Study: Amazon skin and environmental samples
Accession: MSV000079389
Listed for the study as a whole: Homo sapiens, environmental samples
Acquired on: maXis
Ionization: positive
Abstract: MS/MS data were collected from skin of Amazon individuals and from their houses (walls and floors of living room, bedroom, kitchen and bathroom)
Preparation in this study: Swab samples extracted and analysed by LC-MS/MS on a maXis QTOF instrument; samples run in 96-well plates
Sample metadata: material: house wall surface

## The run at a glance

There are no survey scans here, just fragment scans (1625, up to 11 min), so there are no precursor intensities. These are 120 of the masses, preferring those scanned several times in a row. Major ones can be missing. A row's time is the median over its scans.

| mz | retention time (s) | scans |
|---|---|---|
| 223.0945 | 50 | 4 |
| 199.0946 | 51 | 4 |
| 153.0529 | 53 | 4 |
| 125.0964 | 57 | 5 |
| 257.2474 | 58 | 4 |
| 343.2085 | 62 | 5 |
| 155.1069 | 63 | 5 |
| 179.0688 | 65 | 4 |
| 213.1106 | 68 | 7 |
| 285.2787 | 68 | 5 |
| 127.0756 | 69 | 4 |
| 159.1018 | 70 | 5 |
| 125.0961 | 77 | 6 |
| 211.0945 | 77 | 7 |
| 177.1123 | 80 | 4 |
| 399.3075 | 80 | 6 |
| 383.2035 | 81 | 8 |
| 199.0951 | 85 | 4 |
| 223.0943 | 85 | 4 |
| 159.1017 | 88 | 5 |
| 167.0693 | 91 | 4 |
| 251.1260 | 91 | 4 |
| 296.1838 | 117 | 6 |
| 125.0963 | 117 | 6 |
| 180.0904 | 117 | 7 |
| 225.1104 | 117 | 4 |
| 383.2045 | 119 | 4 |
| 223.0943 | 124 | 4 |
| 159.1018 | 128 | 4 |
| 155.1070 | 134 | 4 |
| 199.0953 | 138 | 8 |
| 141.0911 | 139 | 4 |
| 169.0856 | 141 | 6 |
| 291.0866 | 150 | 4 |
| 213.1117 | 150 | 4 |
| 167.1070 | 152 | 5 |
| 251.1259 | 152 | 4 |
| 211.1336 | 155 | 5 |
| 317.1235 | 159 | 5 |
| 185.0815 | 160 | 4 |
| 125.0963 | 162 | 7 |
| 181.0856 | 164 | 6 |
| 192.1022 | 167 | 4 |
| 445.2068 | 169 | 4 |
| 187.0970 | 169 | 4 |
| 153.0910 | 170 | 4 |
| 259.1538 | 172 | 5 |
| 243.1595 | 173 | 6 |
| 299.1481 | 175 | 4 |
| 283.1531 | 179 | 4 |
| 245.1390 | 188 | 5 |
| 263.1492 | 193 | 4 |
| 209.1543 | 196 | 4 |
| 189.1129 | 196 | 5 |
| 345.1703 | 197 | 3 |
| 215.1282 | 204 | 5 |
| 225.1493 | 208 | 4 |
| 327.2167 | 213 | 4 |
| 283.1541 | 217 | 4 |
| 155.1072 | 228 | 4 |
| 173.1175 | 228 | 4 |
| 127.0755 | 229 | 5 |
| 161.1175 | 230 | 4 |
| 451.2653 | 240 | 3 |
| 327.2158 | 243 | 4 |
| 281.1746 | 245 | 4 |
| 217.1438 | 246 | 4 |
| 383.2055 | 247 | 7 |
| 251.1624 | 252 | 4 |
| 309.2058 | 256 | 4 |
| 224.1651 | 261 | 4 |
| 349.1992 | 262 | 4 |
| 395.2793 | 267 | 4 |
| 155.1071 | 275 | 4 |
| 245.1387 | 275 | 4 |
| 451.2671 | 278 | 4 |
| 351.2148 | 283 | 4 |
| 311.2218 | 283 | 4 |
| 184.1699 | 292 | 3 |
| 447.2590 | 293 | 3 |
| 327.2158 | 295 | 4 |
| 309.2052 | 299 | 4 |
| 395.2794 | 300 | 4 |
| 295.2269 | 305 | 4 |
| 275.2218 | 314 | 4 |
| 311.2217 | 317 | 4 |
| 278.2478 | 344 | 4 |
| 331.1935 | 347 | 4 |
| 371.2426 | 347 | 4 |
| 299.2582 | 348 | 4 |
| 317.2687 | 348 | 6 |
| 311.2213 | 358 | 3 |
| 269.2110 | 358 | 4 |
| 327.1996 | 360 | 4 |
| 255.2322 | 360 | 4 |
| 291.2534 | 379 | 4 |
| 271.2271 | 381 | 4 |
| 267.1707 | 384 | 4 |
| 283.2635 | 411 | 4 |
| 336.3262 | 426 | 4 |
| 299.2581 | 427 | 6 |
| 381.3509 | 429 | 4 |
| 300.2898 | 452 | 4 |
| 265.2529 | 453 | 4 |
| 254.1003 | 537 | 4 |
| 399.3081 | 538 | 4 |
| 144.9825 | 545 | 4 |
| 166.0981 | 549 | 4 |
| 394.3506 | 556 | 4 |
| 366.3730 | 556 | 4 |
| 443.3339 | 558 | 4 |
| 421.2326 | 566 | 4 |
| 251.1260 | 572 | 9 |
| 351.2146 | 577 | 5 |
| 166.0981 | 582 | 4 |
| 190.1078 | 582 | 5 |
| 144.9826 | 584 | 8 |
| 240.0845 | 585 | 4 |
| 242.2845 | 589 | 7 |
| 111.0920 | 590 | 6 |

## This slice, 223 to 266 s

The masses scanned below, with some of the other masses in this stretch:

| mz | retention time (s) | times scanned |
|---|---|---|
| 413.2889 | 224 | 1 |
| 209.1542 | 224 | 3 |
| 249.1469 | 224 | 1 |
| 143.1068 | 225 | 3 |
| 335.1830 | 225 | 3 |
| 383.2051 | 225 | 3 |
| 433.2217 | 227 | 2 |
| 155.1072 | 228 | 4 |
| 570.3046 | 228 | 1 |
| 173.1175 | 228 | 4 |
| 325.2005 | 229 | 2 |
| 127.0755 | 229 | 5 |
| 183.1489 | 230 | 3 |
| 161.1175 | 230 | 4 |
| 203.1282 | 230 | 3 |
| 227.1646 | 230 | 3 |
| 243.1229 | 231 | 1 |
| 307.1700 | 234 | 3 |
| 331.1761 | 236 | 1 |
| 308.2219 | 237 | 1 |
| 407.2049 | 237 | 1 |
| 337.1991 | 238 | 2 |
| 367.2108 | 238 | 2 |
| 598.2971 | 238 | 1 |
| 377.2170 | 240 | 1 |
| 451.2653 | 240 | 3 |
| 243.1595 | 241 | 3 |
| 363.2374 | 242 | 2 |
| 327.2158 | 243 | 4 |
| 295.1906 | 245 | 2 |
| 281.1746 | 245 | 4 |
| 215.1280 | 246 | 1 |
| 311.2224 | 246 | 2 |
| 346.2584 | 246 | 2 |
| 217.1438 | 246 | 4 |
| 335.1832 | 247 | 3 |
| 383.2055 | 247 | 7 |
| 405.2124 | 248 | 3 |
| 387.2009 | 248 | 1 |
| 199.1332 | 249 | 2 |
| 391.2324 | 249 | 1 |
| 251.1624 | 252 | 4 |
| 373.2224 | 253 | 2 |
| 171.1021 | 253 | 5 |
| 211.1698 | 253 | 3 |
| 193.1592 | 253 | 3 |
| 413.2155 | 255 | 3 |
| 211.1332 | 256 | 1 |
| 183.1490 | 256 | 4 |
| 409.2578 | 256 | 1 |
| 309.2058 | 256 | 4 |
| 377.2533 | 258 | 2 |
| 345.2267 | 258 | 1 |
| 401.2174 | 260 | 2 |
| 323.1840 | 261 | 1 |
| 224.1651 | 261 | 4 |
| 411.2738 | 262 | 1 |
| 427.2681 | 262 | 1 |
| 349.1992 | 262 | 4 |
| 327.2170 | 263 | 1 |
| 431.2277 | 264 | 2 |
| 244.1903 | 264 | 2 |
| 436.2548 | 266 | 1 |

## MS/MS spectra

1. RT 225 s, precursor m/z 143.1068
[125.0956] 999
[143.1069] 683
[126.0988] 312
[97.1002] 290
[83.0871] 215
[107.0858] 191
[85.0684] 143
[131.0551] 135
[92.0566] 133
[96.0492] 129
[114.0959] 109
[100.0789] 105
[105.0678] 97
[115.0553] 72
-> Neutral losses: H2O to 125.0956, 2 H2O to 107.0858, CH2O2 to 97.1002. Likely formula C8H14O2 ([M+H]+, ion C8H15O2+). This scan alone may not settle the call.
Ranked candidates for C8H14O2 [M+H]+:
gamma-Octanolactone, CCCCC1CCC(=O)O1 (0.09)
3,6-Octanedione, CCC(=O)CCC(=O)CC (0.04)
6-methylheptane-2,5-dione, CC(=O)CCC(=O)C(C)C (0.03)
3-methylheptane-2,6-dione, CC(=O)CCC(C)C(C)=O (0.03)
2,5-Octanedione, CCCC(=O)CCC(C)=O (0.03)
not listed (0.78)

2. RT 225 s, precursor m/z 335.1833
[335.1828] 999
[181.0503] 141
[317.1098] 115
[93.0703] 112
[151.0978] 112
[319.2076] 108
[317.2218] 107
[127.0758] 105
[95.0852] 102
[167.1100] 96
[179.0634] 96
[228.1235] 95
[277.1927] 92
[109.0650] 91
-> Tentative composition C17H28NaO5+. The call may need more than this one scan.

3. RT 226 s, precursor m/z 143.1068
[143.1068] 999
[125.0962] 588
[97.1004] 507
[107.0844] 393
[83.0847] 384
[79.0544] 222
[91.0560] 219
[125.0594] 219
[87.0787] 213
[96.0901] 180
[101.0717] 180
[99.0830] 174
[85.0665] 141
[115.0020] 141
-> Neutral losses: H2O to 125.0962, 2 H2O to 107.0844, CH2O2 to 97.1004, C2H4O2 to 83.0847. Likely formula C8H14O2 ([M+H]+, ion C8H15O2+).

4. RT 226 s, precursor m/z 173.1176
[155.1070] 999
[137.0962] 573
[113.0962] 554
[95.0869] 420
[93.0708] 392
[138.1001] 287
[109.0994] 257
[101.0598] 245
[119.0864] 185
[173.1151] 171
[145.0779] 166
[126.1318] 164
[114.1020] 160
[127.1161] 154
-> Neutral losses: H2O to 155.1070, 2 H2O to 137.0962, 3 H2O to 119.0864, C2H4O2 to 113.0962. Likely formula C9H16O3 ([M+H]+, ion C9H17O3+). This scan alone may not settle the call.

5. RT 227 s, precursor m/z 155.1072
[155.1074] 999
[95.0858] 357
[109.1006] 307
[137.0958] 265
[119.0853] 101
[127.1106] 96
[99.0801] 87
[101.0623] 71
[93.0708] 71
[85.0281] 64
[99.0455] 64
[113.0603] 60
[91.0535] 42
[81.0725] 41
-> Elutes with scan 4, and the two masses fit one molecule, C9H16O3, as [M+H]+ there and [M+H-H2O]+ here. That would make the ion C9H15O2+.

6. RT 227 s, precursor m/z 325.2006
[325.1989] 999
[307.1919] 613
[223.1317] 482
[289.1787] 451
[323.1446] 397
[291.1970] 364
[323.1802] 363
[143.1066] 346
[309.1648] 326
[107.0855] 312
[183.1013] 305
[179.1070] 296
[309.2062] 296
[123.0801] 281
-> Neutral losses: 2 H2O to 289.1787. Tentative composition C18H29O5+.
Ranked candidates for C18H28O5 [M+H]+:
Hymeglusin, CC(=CC(=O)O)C=C(C)CC(C)CCCCC1OC(=O)C1CO (0.16)
C=CCOCC1(C)OC2OC3(C)CCC4C(C)CCC1C24OO3 (0.04)
Lachnellulone, CCCCCC1OC(=O)C(=C2CCC(CCCC)O2)C(=O)C1O (0.03)
not listed (0.77)

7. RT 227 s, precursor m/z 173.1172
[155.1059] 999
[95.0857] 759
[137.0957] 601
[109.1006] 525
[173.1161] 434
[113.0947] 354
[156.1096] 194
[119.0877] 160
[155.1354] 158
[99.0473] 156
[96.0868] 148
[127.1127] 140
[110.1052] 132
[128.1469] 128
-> Neutral losses: H2O to 155.1059, 2 H2O to 137.0957, C2H4O2 to 113.0947, CH2O2 + H2O to 109.1006. Likely formula C9H16O3 ([M+H]+, ion C9H17O3+).

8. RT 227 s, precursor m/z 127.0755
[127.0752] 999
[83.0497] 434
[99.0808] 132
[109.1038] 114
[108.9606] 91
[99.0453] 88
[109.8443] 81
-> Composition C7H11O2+; not identified further.
Ranked candidates for C7H10O2 [M+H]+:
5-methyl-3-oxohex-4-enal, CC(C)=CC(=O)CC=O (0.08)
ethenyl 3-methylbut-2-enoate, C=COC(=O)C=C(C)C (0.07)
1,4-dioxaspiro[4.4]non-8-ene, C1=CC2(CC1)OCCO2 (0.05)
not listed (0.80)

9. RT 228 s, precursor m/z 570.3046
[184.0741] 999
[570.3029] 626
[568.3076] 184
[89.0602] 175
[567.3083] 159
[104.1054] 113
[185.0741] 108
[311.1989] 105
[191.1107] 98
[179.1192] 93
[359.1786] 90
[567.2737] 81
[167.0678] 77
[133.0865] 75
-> Fragments with one fitting formula: 133.0865 C6H13O3+, 89.0602 C4H9O2+.

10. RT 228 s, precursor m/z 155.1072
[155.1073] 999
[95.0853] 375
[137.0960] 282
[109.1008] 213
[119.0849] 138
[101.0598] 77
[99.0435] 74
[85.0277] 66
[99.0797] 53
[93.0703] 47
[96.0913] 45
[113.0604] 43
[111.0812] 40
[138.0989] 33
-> Comes out with scan 4, and the two masses fit one molecule, C9H16O3, as [M+H]+ there and [M+H-H2O]+ here. The ion is then C9H15O2+.

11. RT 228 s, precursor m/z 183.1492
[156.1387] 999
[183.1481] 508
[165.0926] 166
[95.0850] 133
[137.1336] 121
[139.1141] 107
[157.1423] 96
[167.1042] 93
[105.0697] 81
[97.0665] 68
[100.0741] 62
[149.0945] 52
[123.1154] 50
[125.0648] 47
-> Neutral losses: HCN to 156.1387. Likely formula C10H18N2O ([M+H]+, ion C10H19N2O+).

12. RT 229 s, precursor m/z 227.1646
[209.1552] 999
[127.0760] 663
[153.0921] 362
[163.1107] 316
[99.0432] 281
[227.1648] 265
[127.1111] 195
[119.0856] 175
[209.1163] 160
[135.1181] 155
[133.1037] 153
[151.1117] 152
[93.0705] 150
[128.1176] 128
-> Likely formula C13H22O3 ([M+H]+, ion C13H23O3+).

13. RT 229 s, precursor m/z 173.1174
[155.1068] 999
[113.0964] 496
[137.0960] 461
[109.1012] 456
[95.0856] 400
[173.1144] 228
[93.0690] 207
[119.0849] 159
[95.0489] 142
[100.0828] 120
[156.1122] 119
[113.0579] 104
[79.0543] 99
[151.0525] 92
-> Likely formula C9H16O3 ([M+H]+, ion C9H17O3+).

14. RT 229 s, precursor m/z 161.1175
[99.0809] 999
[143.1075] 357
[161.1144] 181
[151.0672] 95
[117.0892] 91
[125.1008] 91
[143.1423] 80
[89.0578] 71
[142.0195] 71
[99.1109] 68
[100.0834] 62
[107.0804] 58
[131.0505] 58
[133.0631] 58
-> Neutral losses: H2O to 143.1075. Likely formula C8H16O3 ([M+H]+, ion C8H17O3+). This scan alone may not settle the call.
Ranked candidates for C8H16O3 [M+H]+:
5-(1,3-dioxolan-2-yl)pentan-2-ol, CC(O)CCCC1OCCO1 (0.08)
2-hydroxyethyl hexanoate, CCCCCC(=O)OCCO (0.05)
not listed (0.87)

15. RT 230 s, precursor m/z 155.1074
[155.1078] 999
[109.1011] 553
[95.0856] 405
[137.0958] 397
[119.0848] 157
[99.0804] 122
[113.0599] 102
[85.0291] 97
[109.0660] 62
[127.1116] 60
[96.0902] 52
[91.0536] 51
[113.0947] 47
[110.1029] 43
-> Appears at about the same time as scan 4, and together they fit one molecule, C9H16O3, as [M+H]+ there and [M+H-H2O]+ here. So this ion is probably C9H15O2+.

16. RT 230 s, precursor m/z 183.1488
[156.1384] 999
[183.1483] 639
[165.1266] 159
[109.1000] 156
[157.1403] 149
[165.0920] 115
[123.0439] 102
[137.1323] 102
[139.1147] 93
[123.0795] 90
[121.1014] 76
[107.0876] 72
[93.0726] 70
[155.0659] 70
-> Neutral losses: HCN to 156.1384. Likely formula C10H18N2O ([M+H]+, ion C10H19N2O+).

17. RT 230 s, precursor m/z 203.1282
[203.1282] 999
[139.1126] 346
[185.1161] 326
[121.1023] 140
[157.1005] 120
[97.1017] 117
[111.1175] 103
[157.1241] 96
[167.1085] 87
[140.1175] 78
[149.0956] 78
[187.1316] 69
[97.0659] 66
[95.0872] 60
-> Neutral losses: 3 H2O to 149.0956, CH2O2 + H2O to 139.1126. Composition C10H19O4+; not identified further. This scan alone may not settle the call.

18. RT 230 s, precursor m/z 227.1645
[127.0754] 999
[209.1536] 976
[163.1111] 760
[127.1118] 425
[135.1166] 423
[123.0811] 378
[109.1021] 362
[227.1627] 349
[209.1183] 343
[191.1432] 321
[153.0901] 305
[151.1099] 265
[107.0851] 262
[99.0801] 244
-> Composition C13H23O3+; not identified further.

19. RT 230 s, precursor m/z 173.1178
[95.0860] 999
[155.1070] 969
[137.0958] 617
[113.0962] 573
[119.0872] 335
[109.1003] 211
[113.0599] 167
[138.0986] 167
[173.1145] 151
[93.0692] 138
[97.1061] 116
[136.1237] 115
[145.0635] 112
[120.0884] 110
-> Neutral losses: H2O to 155.1070, 2 H2O to 137.0958, C2H4O2 to 113.0962. Likely formula C9H16O3 ([M+H]+, ion C9H17O3+).

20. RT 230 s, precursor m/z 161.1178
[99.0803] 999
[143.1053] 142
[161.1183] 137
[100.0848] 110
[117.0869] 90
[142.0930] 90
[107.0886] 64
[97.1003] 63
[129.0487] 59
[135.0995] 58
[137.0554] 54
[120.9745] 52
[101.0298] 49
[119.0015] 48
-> Likely formula C8H16O3 ([M+H]+, ion C8H17O3+). This scan alone may not settle the call.
Ranked candidates for C8H16O3 [M+H]+:
5-(1,3-dioxolan-2-yl)pentan-2-ol, CC(O)CCCC1OCCO1 (0.08)
2-hydroxyethyl hexanoate, CCCCCC(=O)OCCO (0.05)
not listed (0.87)

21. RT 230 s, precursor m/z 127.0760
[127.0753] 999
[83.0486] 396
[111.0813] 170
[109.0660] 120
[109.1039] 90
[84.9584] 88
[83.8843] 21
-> Neutral losses: H2O to 109.0660. Tentative composition C7H11O2+.

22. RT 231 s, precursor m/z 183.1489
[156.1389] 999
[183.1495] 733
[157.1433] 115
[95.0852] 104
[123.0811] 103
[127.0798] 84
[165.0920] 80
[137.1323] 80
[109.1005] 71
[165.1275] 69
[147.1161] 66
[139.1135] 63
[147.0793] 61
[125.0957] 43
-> Neutral losses: HCN to 156.1389. Likely formula C10H18N2O ([M+H]+, ion C10H19N2O+).

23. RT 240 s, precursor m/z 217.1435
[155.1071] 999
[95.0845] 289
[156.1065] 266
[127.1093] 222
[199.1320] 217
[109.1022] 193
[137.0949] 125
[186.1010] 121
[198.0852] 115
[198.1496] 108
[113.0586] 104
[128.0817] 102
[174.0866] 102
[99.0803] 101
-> Composition C11H21O4+; not identified further.

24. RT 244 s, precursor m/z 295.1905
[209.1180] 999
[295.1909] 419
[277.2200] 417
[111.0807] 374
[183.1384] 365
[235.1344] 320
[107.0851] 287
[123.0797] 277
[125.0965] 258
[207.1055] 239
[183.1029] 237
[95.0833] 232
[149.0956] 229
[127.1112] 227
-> Composition C17H27O4+; not identified further.

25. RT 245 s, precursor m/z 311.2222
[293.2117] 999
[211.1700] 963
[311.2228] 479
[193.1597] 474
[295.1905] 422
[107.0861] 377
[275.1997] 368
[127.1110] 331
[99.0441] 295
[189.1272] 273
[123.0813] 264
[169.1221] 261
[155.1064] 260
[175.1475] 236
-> Composition C18H31O4+; not identified further.

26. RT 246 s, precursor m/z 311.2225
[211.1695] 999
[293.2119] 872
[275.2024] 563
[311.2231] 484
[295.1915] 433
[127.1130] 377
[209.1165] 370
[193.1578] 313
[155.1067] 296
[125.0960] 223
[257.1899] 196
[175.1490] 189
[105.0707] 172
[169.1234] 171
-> Composition C18H31O4+; not identified further.

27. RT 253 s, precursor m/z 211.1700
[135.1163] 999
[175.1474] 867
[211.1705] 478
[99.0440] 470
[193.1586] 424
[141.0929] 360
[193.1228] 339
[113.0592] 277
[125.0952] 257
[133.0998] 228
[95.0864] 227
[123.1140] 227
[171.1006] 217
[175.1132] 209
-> Composition C13H23O2+; not identified further.
Ranked candidates for C13H22O2 [M+H]+:
Octahydro-2,5,5,8a-tetramethyl-7H-1-benzopyran-7-one, CC1CCC2C(C)(C)CC(=O)CC2(C)O1 (0.13)
2,6,6,10-tetramethyl-1-oxaspiro[4.5]dec-9-en-7-ol, CC1=CCC(O)C(C)(C)C12CCC(C)O2 (0.06)
2,6,6,10-tetramethyl-1-oxaspiro[4.5]decan-9-one, CC1CCC2(O1)C(C)C(=O)CCC2(C)C (0.05)
not listed (0.76)

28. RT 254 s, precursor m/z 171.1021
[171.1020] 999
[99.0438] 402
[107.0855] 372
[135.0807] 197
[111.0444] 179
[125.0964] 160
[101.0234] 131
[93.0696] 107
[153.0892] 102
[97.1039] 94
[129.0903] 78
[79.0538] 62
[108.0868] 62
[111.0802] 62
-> Composition C9H15O3+; not identified further.

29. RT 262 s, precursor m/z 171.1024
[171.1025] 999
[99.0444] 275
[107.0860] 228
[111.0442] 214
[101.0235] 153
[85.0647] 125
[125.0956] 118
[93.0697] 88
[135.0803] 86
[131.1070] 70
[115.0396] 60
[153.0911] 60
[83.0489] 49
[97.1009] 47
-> Composition C9H15O3+; not identified further.

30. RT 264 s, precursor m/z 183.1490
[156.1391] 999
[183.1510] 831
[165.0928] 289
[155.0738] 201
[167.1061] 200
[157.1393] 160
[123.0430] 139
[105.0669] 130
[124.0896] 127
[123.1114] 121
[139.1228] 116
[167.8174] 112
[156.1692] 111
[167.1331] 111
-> Fragments with one fitting formula: 156.1391 C9H18NO+, 139.1228 C8H15N2+.

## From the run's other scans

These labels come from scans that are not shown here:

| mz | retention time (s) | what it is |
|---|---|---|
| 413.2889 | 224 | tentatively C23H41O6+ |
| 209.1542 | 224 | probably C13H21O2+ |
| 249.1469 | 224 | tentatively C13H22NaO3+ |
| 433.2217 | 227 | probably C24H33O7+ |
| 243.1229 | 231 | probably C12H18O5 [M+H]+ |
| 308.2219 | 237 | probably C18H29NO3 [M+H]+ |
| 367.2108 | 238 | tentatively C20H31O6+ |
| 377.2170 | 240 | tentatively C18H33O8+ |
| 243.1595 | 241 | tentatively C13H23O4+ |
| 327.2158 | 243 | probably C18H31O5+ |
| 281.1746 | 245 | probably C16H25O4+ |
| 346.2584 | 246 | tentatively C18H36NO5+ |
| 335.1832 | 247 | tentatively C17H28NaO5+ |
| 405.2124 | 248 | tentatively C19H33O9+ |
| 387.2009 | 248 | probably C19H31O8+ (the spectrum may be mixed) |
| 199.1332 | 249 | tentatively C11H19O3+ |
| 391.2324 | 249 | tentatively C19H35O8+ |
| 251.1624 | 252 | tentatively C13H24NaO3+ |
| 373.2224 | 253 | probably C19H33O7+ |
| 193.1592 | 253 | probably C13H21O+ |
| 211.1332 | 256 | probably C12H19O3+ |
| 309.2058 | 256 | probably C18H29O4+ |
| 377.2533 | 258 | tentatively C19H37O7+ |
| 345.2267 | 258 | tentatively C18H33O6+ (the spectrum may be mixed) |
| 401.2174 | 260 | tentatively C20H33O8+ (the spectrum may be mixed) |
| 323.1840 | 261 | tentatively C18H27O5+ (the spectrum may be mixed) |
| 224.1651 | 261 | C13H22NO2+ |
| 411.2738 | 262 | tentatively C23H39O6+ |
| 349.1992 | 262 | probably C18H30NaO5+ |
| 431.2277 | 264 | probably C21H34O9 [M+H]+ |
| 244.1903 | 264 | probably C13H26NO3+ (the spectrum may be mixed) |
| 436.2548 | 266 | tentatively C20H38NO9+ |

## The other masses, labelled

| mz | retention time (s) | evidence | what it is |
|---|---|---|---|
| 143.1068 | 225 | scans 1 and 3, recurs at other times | probably C8H14O2 [M+H]+ (perhaps background, or a peak's tail) |
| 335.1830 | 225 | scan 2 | tentatively C17H28NaO5+ |
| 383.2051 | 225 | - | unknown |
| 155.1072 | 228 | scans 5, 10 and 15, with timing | probably [M+H-H2O]+ of the molecule that gives 173.1175 (C9H16O3) |
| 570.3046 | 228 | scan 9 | unknown |
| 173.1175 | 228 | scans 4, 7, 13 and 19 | probably C9H16O3 [M+H]+ |
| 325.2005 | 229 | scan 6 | tentatively C18H29O5+ |
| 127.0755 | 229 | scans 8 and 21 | C7H11O2+ |
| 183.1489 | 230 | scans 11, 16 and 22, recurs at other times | probably C10H18N2O [M+H]+ (perhaps background, or a peak's tail) |
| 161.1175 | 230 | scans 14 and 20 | probably C8H16O3 [M+H]+ |
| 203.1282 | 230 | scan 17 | probably C10H19O4+ |
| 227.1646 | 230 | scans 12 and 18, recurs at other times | probably C13H22O3 [M+H]+ (perhaps background, or a peak's tail) |
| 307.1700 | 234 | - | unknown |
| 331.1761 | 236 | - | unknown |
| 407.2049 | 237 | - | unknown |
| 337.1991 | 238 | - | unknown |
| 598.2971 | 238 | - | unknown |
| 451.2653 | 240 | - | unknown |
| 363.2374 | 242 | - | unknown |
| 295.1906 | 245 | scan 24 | C17H27O4+ |
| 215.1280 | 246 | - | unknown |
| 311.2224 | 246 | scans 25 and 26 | C18H31O4+ |
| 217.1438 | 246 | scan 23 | C11H21O4+ |
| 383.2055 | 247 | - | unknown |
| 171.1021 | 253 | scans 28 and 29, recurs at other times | C9H15O3+ (perhaps background, or a peak's tail) |
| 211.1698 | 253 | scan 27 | C13H23O2+ |
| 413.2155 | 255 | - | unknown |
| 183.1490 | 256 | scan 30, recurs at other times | unknown (perhaps background, or a peak's tail) |
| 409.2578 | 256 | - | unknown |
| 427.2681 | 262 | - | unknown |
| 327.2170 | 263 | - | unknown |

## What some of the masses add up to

- At 228 s, 2 masses probably come from one molecule, C9H16O3: 173.1175 [M+H]+ and 155.1072 [M+H-H2O]+.